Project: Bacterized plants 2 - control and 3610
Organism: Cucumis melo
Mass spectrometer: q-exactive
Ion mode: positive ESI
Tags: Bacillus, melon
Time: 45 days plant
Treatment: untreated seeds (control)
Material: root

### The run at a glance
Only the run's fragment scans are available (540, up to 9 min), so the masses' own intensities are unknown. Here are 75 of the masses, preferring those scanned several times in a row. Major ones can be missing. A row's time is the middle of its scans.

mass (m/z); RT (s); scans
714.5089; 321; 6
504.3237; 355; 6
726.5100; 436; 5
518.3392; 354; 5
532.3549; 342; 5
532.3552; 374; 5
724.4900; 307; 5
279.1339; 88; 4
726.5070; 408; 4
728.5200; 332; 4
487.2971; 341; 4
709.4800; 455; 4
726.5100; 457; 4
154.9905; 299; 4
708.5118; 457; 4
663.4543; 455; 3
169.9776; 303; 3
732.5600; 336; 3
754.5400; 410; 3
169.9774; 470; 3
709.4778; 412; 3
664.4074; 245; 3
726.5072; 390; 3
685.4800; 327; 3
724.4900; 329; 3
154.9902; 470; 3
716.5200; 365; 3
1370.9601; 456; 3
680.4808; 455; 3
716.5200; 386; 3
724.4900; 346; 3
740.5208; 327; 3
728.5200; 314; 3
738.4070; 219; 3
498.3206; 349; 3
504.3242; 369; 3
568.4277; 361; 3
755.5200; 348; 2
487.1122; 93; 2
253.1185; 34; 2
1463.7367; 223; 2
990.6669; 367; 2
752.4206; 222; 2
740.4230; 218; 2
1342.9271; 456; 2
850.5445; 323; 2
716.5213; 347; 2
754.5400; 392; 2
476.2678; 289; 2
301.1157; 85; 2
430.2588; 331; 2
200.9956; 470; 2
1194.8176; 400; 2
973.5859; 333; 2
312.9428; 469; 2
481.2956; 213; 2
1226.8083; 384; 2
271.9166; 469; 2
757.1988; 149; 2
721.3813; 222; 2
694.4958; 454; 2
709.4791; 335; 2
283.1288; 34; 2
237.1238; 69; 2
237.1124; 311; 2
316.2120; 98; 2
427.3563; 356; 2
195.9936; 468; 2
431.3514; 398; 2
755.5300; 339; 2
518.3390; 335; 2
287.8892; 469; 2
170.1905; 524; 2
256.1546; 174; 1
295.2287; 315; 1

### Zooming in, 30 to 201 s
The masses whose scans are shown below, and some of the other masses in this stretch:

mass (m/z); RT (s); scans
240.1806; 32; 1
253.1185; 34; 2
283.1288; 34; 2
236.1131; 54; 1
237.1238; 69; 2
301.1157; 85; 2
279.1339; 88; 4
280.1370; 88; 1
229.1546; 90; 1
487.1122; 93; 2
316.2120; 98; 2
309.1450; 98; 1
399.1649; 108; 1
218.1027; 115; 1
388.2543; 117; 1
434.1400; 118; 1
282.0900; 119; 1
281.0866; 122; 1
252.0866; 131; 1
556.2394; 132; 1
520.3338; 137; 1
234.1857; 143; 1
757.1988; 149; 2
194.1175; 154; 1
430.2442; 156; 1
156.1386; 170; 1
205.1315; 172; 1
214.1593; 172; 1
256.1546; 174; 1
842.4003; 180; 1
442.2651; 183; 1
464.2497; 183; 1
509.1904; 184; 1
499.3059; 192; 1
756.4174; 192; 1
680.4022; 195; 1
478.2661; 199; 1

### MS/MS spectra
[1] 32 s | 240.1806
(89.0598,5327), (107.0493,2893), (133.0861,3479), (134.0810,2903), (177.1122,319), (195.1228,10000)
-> Ion C10H26NO5+, likely [M+NH4]+ of C10H22O5; structure open.
Structure candidates for C10H22O5 [M+NH4]+, most likely first: 3,6,9,12-Tetraoxatetradecan-1-ol, CCOCCOCCOCCOCCO (51%) | other (49%)
Fragment ions: 195.1228 = C8H19O5+ loss of C2H7N | 107.0493 = C7H7O+ | 89.0598 = C4H9O2+

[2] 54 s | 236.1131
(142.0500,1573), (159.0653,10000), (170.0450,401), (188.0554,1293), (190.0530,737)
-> Best structure, with high confidence: triacetin, CC(=O)OCC(COC(C)=O)OC(C)=O (C9H14O6, [M+NH4]+).
Structure candidates for C9H14O6 [M+NH4]+, most likely first: triacetin, CC(=O)OCC(COC(C)=O)OC(C)=O (96%) | other (4%)
Fragment ions: 188.0554 = C7H10NO5+ | 170.0450 = C7H8NO4+ | 159.0653 = C7H11O4+ loss of C2H7NO2

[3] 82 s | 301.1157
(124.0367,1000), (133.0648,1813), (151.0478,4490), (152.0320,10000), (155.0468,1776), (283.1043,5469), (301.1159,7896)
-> Ion C14H18N2NaO4+, likely [M+Na]+ of C14H18N2O4; structure open.
Structure candidates for C14H18N2O4 [M+Na]+, most likely first: NC(=O)CCC(NCC=Cc1ccc(O)cc1)C(=O)O (in silico) (9%) | NC(CCC(=O)NC1c2ccccc2CC1O)C(=O)O (in silico) (4%) | other (87%)
Fragment ions: 301.1159 = C14H18N2NaO4+ precursor | 283.1043 = C14H16N2NaO3+ loss of H2O | 155.0468 = C9H8NaO+ | 152.0320 = C5H7NNaO3+ | 151.0478 = C5H8N2NaO2+ | 133.0648 = C9H9O+ | 124.0367 = C4H7NNaO2+

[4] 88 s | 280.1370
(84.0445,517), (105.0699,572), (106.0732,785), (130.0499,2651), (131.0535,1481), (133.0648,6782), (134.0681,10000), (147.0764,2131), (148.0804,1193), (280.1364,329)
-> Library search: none. Formula: undetermined. Small ions: 147.0764 C5H11N2O3+, 105.0699 C8H9+, 84.0445 C4H6NO+.

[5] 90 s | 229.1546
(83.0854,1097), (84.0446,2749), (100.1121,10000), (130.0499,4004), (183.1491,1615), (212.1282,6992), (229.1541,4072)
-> Ion C11H21N2O3+, likely [M+H]+ of C11H20N2O3; structure open.
Structure candidates for C11H20N2O3 [M+H]+, most likely first: 2-amino-5-(cyclohexylamino)-5-oxopentanoic acid, NC(CCC(=O)NC1CCCCC1)C(=O)O (49%) | other (51%)
Fragment ions: 229.1541 = C11H21N2O3+ precursor | 212.1282 = C11H18NO3+ loss of NH3 | 183.1491 = C10H19N2O+ loss of CH2O2 | 130.0499 = C5H8NO3+ loss of C6H13N | 100.1121 = C6H14N+ | 84.0446 = C4H6NO+ | 83.0854 = C6H11+

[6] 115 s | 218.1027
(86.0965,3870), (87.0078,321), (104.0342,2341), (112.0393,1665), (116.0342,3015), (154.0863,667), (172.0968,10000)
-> Ion C9H16NO5+, likely [M+H]+ of C9H15NO5; structure open.
Structure candidates for C9H15NO5 [M+H]+, most likely first: 2-[(2-carboxyacetyl)amino]-4-methylpentanoic acid, CC(C)CC(NC(=O)CC(=O)O)C(=O)O (in silico) (20%) | other (80%)
Fragment ions: 172.0968 = C8H14NO3+ loss of CH2O2 | 154.0863 = C8H12NO2+ loss of CH2O2 + H2O | 116.0342 = C4H6NO3+ | 112.0393 = C5H6NO2+ | 104.0342 = C3H6NO3+ | 86.0965 = C5H12N+

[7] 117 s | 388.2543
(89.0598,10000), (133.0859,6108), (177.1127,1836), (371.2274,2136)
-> Best structure, with high confidence: Octaethylene glycol, OCCOCCOCCOCCOCCOCCOCCOCCO (C16H34O9, [M+NH4]+).
Structure candidates for C16H34O9 [M+NH4]+, most likely first: Octaethylene glycol, OCCOCCOCCOCCOCCOCCOCCOCCO (91%) | other (9%)
Fragment ions: 371.2274 = C16H35O9+ loss of NH3 | 177.1127 = C8H17O4+ (*CCOCCOCCOCCO) | 133.0859 = C6H13O3+ (*CCOCCOCCO) | 89.0598 = C4H9O2+ (*CCOCCO)

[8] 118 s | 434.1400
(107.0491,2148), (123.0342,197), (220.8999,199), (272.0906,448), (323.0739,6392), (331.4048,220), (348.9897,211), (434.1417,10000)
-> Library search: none. Formula candidates: C12H30NNaO12P+, score 0.12. Small ions: 107.0491 C7H7O+.

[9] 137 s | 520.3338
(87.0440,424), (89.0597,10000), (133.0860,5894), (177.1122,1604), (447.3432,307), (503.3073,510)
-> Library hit: undecaethylene glycol; C22H46O12; [M+NH4]+; OCCOCCOCCOCCOCCOCCOCCOCCOCCOCCOCCO.
Fragment ions: 503.3073 = C22H47O12+ loss of NH3 | 177.1122 = C8H17O4+ (*CCOCCOCCOCCO) | 133.0860 = C6H13O3+ (*CCOCCOCCO) | 89.0597 = C4H9O2+ (*CCOCCO) | 87.0440 = C4H7O2+

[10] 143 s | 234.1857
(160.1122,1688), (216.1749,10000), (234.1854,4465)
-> Ion C15H24NO+, likely [M+H]+ of C15H23NO; structure open.
Structure candidates for C15H23NO [M+H]+, most likely first: Cananodine, Cc1ccc2c(n1)CC(C(C)(C)O)CCC2C (10%) | other (90%)
Fragment ions: 234.1854 = C15H24NO+ precursor | 216.1749 = C15H22N+ loss of H2O | 160.1122 = C11H14N+ loss of C4H10O

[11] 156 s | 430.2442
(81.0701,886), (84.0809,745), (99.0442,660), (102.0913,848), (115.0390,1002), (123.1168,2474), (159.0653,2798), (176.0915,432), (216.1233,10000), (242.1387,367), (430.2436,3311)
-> Composition C21H36NO8+; not identified further.
Fragment ions: 430.2436 = C21H36NO8+ precursor | 216.1233 = C10H18NO4+ | 176.0915 = C7H14NO4+ | 159.0653 = C7H11O4+ | 123.1168 = C9H15+ | 115.0390 = C5H7O3+ | 102.0913 = C5H12NO+ | 99.0442 = C5H7O2+ | 84.0809 = C5H10N+ | 81.0701 = C6H9+

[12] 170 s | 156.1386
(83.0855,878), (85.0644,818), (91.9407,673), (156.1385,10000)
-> Composition C9H18NO+; not identified further.
Fragment ions: 156.1385 = C9H18NO+ precursor | 85.0644 = C5H9O+ loss of C4H9N | 83.0855 = C6H11+ loss of C3H7NO

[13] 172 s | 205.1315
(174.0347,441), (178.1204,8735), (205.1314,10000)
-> Ion C10H18N2NaO+, likely [M+Na]+ of C10H18N2O; structure open. Another ion of the same compound would help confirm this.
Fragment ions: 205.1314 = C10H18N2NaO+ precursor | 178.1204 = C9H17NNaO+ loss of HCN

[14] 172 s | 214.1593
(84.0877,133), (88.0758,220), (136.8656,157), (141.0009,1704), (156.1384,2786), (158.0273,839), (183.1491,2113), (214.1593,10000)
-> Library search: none. Formula: undetermined.

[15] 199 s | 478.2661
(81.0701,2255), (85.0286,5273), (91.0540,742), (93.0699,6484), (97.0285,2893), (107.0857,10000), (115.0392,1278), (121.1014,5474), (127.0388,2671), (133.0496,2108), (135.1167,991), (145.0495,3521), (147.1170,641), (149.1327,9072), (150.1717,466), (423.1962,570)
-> Ion C22H40NO10+, likely [M+NH4]+ of C22H36O10; structure open.
Fragment ions: 149.1327 = C11H17+ | 147.1170 = C11H15+ | 145.0495 = C6H9O4+ | 135.1167 = C10H15+ | 133.0496 = C5H9O4+ | 127.0388 = C6H7O3+ | 121.1014 = C9H13+ | 115.0392 = C5H7O3+ | 107.0857 = C8H11+ | 97.0285 = C5H5O2+ | 93.0699 = C7H9+ | 91.0540 = C7H7+ | 85.0286 = C4H5O2+ | 81.0701 = C6H9+

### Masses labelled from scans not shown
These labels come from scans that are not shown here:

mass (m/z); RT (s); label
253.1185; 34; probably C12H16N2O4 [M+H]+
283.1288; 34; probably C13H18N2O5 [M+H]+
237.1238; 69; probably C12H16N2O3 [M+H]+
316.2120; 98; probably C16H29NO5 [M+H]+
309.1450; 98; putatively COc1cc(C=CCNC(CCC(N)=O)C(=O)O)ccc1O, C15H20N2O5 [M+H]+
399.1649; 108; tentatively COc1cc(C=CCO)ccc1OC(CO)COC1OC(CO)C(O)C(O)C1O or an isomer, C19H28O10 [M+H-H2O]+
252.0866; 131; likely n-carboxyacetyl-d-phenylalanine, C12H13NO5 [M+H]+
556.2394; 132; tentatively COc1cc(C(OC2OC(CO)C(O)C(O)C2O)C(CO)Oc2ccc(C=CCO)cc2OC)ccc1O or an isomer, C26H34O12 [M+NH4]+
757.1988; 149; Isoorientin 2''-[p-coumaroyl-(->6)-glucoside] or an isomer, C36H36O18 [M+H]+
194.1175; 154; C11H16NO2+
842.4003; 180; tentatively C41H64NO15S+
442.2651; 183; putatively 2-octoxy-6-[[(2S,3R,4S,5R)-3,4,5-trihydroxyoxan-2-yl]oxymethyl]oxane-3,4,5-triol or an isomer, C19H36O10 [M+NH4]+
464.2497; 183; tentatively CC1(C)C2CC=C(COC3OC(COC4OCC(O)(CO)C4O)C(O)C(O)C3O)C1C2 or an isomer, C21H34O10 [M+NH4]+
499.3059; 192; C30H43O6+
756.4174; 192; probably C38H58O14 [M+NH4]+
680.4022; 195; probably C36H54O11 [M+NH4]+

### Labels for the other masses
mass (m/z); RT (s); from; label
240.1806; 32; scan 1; probably C10H22O5 [M+NH4]+
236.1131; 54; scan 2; triacetin, C9H14O6 [M+NH4]+
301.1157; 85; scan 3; probably C14H18N2O4 [M+Na]+
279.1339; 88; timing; probably [M+H]+ of the molecule that gives 301.1157 (C14H18N2O4)
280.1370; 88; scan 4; unassigned
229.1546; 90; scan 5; probably C11H20N2O3 [M+H]+
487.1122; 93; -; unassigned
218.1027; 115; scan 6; probably C9H15NO5 [M+H]+
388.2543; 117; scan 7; Octaethylene glycol, C16H34O9 [M+NH4]+, usually a lab contaminant
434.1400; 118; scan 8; unassigned
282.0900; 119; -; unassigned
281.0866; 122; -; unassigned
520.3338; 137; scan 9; putatively undecaethylene glycol, C22H46O12 [M+NH4]+, usually a lab contaminant
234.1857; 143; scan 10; probably C15H23NO [M+H]+
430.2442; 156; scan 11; C21H36NO8+
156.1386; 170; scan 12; C9H18NO+
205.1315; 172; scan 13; probably C10H18N2O [M+Na]+
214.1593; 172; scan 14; unassigned
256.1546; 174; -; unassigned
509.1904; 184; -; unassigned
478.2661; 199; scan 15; probably C22H36O10 [M+NH4]+

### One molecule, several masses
- At 85 s, 2 masses probably come from one molecule, C14H18N2O4: 301.1157 [M+Na]+ and 279.1339 [M+H]+.